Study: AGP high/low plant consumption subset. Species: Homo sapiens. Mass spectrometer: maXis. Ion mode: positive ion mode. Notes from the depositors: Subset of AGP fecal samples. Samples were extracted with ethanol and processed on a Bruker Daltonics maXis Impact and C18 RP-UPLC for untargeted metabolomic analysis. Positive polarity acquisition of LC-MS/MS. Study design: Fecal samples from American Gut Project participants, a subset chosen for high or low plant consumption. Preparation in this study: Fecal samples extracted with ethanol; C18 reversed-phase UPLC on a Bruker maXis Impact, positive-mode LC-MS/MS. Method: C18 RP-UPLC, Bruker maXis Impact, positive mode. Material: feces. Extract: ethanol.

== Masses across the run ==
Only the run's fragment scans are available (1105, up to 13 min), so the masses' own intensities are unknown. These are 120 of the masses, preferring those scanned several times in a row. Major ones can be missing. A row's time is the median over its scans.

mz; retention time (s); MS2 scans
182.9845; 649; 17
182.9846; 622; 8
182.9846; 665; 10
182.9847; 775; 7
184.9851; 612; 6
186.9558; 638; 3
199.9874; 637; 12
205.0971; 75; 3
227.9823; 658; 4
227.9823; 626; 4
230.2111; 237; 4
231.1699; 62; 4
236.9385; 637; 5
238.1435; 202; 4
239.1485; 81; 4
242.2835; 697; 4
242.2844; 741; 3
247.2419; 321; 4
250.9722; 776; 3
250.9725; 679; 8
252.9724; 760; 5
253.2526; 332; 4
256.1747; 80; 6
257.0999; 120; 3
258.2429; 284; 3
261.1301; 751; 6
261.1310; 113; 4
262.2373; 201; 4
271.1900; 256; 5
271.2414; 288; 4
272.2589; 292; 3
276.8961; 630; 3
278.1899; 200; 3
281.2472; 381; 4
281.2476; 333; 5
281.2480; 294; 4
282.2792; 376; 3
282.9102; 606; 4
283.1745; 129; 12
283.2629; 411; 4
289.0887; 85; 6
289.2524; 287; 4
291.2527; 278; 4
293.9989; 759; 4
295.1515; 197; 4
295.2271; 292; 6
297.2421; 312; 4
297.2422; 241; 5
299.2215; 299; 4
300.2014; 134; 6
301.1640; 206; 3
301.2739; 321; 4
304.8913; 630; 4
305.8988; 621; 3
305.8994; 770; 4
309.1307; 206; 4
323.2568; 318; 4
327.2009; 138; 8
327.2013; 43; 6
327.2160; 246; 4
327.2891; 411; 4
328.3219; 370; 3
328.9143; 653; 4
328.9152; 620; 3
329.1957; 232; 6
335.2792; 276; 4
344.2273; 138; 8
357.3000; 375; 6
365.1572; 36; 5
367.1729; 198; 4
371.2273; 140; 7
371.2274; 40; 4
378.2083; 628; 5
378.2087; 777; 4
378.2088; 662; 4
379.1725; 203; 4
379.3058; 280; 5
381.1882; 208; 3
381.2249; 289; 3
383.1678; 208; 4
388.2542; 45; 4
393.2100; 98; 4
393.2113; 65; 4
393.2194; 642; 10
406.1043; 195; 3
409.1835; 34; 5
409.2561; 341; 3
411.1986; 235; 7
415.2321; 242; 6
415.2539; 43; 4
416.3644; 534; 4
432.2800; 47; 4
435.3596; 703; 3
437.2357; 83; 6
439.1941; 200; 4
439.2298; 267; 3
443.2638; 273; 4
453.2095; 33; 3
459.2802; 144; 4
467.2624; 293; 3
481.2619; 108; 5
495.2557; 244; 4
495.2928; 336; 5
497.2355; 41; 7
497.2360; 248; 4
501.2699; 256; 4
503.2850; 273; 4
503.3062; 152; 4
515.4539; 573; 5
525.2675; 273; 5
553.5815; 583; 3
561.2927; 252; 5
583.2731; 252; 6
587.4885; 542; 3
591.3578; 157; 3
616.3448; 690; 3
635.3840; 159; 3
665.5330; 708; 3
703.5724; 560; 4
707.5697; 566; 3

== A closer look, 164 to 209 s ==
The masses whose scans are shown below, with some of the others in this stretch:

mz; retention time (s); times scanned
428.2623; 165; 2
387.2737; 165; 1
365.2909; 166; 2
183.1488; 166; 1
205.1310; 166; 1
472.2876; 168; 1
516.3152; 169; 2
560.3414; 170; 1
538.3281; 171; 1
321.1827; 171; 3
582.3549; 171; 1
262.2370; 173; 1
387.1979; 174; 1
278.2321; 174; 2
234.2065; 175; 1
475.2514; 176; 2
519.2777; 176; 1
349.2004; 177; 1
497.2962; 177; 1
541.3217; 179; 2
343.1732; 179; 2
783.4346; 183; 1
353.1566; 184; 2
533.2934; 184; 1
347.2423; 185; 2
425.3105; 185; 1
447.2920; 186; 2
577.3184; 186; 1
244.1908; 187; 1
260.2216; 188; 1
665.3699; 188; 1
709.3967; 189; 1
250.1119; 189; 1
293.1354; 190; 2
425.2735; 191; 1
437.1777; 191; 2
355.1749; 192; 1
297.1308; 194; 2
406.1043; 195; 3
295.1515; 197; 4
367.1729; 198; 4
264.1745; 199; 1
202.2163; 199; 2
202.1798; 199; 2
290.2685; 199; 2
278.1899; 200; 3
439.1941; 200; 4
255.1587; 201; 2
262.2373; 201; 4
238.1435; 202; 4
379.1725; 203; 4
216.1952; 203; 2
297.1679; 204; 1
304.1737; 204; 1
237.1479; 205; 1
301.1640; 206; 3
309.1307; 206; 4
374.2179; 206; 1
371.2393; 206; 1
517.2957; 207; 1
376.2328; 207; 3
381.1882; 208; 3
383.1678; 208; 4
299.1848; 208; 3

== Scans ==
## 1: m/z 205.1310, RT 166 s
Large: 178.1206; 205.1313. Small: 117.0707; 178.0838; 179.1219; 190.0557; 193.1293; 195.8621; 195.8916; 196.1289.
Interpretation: The ion is C10H18N2NaO+. This scan alone may not settle the call.

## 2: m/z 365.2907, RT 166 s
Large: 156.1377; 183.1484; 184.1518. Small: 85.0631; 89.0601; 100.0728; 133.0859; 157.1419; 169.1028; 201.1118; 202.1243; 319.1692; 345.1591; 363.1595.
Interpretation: The ion at 183.1484 would be the monomer if this is a proton-bound dimer. Fragments with one fitting formula: 156.1377 C9H18NO+. Ranked ion formulas (unconfirmed): C20H37N4O2+ 0.16. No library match.

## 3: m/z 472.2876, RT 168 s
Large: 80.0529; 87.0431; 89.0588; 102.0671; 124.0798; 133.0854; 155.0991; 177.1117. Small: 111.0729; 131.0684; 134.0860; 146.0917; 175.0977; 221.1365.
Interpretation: Fragments with one fitting formula: 146.0917 C5H12N3O2+, 133.0854 C6H13O3+, 89.0588 C4H9O2+, 87.0431 C4H7O2+. Commonly read as 133.0854 (polyethylene glycol unit), 89.0588 (polyethylene glycol unit), though other structures fit. No formula scored well. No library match.

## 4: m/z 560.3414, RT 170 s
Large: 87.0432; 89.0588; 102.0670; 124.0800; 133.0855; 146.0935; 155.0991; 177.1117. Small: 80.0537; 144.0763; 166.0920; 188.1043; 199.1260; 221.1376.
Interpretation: Best ion formula, uncertain: C28H50NO10+. The call may need more than this one scan. Confidence 0.53.
Peaks: m/z 87.0432 C4H7O2+; m/z 89.0588 C4H9O2+; m/z 133.0855 C6H13O3+; m/z 177.1117 C8H17O4+; m/z 221.1376 C10H21O5+

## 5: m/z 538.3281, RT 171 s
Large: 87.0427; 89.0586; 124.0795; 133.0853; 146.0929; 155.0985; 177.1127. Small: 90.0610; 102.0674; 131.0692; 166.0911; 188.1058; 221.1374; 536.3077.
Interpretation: Fragments with one fitting formula: 133.0853 C6H13O3+, 131.0692 C6H11O3+. Commonly read as 133.0853 (polyethylene glycol unit), though other structures fit. No formula scored well. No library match.

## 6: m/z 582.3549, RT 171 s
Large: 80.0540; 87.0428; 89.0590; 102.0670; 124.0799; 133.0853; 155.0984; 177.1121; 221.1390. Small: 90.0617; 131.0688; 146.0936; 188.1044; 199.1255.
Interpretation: Fragments with one fitting formula: 133.0853 C6H13O3+, 89.0590 C4H9O2+. Commonly read as 133.0853 (polyethylene glycol unit), 89.0590 (polyethylene glycol unit), though other structures fit. No formula scored well. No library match.

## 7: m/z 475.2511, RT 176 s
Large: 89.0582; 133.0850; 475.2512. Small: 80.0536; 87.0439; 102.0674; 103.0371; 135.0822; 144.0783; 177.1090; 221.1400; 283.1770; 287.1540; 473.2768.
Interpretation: Fragments with one fitting formula: 133.0850 C6H13O3+, 87.0439 C4H7O2+. Commonly read as 133.0850 (polyethylene glycol unit), though other structures fit. No formula scored well. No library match.

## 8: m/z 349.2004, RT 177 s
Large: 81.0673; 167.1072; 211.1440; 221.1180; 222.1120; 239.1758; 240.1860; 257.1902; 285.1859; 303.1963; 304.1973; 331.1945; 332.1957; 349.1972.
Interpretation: The ion is C20H29O5+.

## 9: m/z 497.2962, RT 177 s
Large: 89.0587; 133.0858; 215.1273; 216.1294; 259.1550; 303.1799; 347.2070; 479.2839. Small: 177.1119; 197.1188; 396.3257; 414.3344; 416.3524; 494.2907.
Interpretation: Losses from the precursor: H2O to 479.2839. Fragments with one fitting formula: 89.0587 C4H9O2+. Commonly read as 89.0587 (polyethylene glycol unit), though other structures fit. Ranked ion formulas (unconfirmed): C24H41N4O7+ 0.21. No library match.

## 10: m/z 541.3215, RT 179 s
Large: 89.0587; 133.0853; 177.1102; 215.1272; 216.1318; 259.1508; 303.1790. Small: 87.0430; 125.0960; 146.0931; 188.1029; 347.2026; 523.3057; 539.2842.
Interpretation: C25H49O12+; most likely C25H48O12 as [M+H]+. No structure assigned. Confidence 0.92.
Peaks: m/z 87.0430 C4H7O2+; m/z 89.0587 C4H9O2+; m/z 125.0960 C8H13O+; m/z 133.0853 C6H13O3+; m/z 177.1102 C8H17O4+; m/z 215.1272 C11H19O4+; m/z 303.1790 C15H27O6+
Candidates for C25H48O12 [M+H]+, with the chance of each: O=C(O)CCCCCCCC(=O)OCCOCCOCCOCCOCCOCCOCCOCCO (in silico): 19%; not listed: 81%

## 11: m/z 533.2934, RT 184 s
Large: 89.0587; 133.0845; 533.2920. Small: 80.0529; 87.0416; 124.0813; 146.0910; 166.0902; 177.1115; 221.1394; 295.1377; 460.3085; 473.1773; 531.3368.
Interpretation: Best ion formula, uncertain: C24H46NaO11+. The call may need more than this one scan.

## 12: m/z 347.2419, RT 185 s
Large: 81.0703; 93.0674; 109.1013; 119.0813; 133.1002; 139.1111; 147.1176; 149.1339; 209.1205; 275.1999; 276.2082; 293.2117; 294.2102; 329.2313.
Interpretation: Best ion formula, uncertain: C18H35O6+.

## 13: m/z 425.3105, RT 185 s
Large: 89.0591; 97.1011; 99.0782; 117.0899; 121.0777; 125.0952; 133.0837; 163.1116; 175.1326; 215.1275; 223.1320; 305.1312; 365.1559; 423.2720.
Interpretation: [M+H]+ of C21H44O8; best candidate, uncertain: PPG (7), CC(O)COC(C)COC(C)COC(C)COC(C)COC(C)COC(C)CO. Confidence 0.51. Likely class: Organooxygen compounds.
Peaks: m/z 89.0591 C4H9O2+; m/z 97.1011 C7H13+; m/z 117.0899 C6H13O2+; m/z 125.0952 C8H13O+; m/z 163.1116 C11H15O+; m/z 175.1326 C9H19O3+; m/z 223.1320 C13H19O3+
Candidates for C21H44O8 [M+H]+, with the chance of each: PPG (7), CC(O)COC(C)COC(C)COC(C)COC(C)COC(C)COC(C)CO: 51%; CC(O)COCC(C)OCC(C)OCC(C)OCC(C)OCC(C)OCC(C)O: 10%; not listed: 39%

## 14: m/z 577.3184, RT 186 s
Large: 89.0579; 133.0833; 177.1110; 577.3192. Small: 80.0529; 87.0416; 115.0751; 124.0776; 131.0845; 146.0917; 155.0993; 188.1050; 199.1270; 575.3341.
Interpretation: Fragments with one fitting formula: 146.0917 C5H12N3O2+, 131.0845 C10H11+, 115.0751 C6H11O2+. Ranked ion formulas (unconfirmed): C24H45N6O10+ 0.09. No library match.

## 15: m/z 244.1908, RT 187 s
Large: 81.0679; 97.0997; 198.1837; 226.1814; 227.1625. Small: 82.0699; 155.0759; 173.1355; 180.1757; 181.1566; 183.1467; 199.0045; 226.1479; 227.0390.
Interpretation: Tentatively N-Undecanoylglycine, CCCCCCCCCCC(=O)NCC(=O)O or a related isomer (C13H25NO3, [M+H]+).

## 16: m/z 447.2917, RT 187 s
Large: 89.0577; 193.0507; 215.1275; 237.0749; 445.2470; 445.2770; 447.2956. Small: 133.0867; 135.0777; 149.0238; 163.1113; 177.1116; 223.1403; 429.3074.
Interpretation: Appears at about the same time as scan 13, and the two masses fit one molecule, C21H44O8, as [M+H]+ there and [M+Na]+ here. Without that clue: No formula scored well. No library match.

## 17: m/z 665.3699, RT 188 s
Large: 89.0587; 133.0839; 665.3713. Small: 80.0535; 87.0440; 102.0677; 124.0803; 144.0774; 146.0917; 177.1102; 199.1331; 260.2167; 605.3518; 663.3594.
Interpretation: Fragments with one fitting formula: 146.0917 C5H12N3O2+, 89.0587 C4H9O2+, 87.0440 C4H7O2+. Commonly read as 89.0587 (polyethylene glycol unit), though other structures fit. No formula scored well. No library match.

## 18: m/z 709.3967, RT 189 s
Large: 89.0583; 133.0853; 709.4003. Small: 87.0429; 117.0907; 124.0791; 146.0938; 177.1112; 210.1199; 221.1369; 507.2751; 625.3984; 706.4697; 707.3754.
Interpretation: Fragments with one fitting formula: 133.0853 C6H13O3+, 117.0907 C6H13O2+. Commonly read as 133.0853 (polyethylene glycol unit), though other structures fit. No formula scored well. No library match.

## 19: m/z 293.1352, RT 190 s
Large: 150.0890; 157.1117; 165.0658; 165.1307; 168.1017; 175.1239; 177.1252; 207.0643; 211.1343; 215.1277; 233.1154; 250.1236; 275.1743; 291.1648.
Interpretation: No formula scored well. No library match.

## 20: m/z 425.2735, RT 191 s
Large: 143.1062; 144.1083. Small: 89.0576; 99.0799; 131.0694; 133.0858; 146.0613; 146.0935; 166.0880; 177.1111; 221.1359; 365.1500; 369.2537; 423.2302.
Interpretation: Best ion formula, uncertain: C20H41O9+. Confidence 0.68.
Peaks: m/z 133.0858 C6H13O3+; m/z 143.1062 C8H15O2+

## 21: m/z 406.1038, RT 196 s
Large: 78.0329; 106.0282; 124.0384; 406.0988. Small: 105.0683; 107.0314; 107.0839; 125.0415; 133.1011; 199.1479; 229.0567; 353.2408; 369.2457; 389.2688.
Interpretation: Level 4: C16H18F3N3O4S | [M+H]+.
Peaks: m/z 78.0329 C5H4N+; m/z 106.0282 C6H4NO+; m/z 107.0839 C8H11+; m/z 124.0384 C6H6NO2+; m/z 229.0567 C10H8F3N2O+; m/z 406.0988 precursor

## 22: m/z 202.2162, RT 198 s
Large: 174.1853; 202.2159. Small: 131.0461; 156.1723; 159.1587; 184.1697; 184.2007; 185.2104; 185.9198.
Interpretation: Best ion formula, uncertain: C12H28NO+. The call may need more than this one scan.

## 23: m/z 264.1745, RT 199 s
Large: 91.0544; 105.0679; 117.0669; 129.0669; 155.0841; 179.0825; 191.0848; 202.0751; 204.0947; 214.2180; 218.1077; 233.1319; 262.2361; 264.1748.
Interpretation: Losses from the precursor: CH5N to 233.1319. Fragments with one fitting formula: 155.0841 C12H11+. No formula scored well. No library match.

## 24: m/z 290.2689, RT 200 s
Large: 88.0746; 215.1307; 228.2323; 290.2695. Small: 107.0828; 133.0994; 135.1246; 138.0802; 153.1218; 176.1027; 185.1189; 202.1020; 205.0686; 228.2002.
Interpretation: Fragments with one fitting formula: 88.0746 C4H10NO+. No formula scored well. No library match.

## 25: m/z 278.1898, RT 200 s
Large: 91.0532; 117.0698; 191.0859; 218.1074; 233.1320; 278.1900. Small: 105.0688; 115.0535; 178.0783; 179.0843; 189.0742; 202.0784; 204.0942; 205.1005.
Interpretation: The ion is C20H24N+.

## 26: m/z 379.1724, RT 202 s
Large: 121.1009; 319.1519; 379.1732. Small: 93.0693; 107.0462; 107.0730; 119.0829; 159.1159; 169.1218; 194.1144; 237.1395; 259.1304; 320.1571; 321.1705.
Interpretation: Fragments with one fitting formula: 159.1159 C12H15+, 93.0693 C7H9+. No formula scored well. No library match.

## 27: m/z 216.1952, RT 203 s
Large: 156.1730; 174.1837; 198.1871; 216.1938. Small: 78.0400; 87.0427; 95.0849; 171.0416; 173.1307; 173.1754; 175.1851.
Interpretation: C12H26NO2+; most likely C12H25NO2 as [M+H]+. No structure assigned. Confidence 0.99. Likely class: Carboxylic acids and derivatives.
Peaks: m/z 87.0427 C4H7O2+; m/z 156.1730 C10H22N+; m/z 174.1837 C10H24NO+; m/z 216.1938 precursor
Candidates for C12H25NO2 [M+H]+, with the chance of each: CCCCCCCCN(CCO)C(C)=O (in silico): 20%; not listed: 80%

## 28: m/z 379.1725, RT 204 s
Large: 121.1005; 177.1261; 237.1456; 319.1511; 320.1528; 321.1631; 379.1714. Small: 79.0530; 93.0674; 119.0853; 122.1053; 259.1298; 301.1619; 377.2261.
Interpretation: C18H28NaO7+; most likely C18H28O7 as [M+Na]+. No structure assigned. Confidence 0.97. Likely class: Carboxylic acids and derivatives.
Peaks: m/z 79.0530 C6H7+; m/z 119.0853 C9H11+; m/z 121.1005 C9H13+; m/z 177.1261 C12H17O+; m/z 259.1298 C14H20NaO3+; m/z 301.1619 C15H25O6+; m/z 319.1511 C18H23O5+; m/z 379.1714 precursor

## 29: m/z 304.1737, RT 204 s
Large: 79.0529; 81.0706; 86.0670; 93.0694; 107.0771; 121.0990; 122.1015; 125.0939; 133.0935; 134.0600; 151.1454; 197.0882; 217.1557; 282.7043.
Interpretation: Fragments with one fitting formula: 93.0694 C7H9+. No formula scored well. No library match.

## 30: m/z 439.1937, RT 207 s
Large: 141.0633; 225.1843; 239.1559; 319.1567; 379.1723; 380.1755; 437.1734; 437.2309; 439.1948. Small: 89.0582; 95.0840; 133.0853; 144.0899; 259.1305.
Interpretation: Fragments with one fitting formula: 133.0853 C6H13O3+. Commonly read as 133.0853 (polyethylene glycol unit), though other structures fit. No formula scored well. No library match.

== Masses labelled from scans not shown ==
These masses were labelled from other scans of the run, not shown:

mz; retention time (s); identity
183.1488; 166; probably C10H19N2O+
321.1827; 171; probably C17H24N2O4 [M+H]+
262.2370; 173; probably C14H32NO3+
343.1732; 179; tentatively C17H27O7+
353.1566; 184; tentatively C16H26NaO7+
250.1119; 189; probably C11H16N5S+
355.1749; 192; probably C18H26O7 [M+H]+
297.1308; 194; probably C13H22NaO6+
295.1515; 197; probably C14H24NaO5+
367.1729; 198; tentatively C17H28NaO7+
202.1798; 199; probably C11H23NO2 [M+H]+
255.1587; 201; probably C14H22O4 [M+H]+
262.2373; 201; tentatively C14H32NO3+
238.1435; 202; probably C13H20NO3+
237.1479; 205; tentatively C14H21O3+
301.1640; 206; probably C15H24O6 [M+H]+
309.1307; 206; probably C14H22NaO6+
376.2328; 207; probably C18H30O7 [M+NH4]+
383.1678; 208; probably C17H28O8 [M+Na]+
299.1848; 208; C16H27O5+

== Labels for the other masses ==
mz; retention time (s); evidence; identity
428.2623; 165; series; probably an ethoxylated polymer, one of a series 44.026 Da apart in neutral mass
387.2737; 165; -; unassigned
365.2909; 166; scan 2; unassigned
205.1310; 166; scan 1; probably C10H18N2NaO+
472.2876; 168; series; probably an ethoxylated polymer, one of a series 44.026 Da apart in neutral mass
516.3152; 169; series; probably an ethoxylated polymer, one of a series 44.026 Da apart in neutral mass
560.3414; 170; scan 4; tentatively C28H50NO10+, in a PEG-type series, so probably a contaminant
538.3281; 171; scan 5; unassigned
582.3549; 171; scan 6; unassigned
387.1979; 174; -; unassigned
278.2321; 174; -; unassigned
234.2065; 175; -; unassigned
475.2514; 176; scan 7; unassigned
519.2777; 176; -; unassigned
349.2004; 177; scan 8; probably C20H29O5+
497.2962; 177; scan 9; unassigned
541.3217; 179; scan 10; probably C25H48O12 [M+H]+
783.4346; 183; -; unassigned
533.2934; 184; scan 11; tentatively C24H46NaO11+
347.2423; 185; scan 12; tentatively C18H35O6+
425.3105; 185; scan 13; tentatively PPG (7), C21H44O8 [M+H]+, usually a lab contaminant
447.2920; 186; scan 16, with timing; probably [M+Na]+ of the molecule that gives 425.3105 (tentatively PPG (7)), usually a lab contaminant
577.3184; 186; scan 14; unassigned
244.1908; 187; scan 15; tentatively N-Undecanoylglycine or an isomer, C13H25NO3 [M+H]+
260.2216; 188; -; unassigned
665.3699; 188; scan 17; unassigned
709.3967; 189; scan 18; unassigned
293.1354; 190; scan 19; unassigned
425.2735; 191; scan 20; tentatively C20H41O9+
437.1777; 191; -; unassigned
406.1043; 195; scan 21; probably C16H18F3N3O4S [M+H]+
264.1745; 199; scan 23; unassigned
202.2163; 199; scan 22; tentatively C12H28NO+
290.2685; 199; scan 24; unassigned
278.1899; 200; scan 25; probably C20H24N+
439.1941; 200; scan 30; unassigned
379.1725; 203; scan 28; probably C18H28O7 [M+Na]+
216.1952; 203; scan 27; probably C12H25NO2 [M+H]+
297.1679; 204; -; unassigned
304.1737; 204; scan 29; unassigned
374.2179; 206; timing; probably [M+NH4]+ of the molecule that gives 379.1725 (C18H28O7)
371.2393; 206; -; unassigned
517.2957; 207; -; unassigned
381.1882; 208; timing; probably [M+Na]+ of the molecule that gives 376.2328 (C18H30O7)

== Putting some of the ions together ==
- At 185 s, 2 masses probably come from one molecule, tentatively PPG (7) (C21H44O8), usually a lab contaminant: 425.3105 [M+H]+ and 447.2920 [M+Na]+.
- At 203 s, 2 masses probably come from one molecule, C18H28O7: 379.1725 [M+Na]+ and 374.2179 [M+NH4]+.
- At 207 s, 2 masses probably come from one molecule, C18H30O7: 376.2328 [M+NH4]+ and 381.1882 [M+Na]+.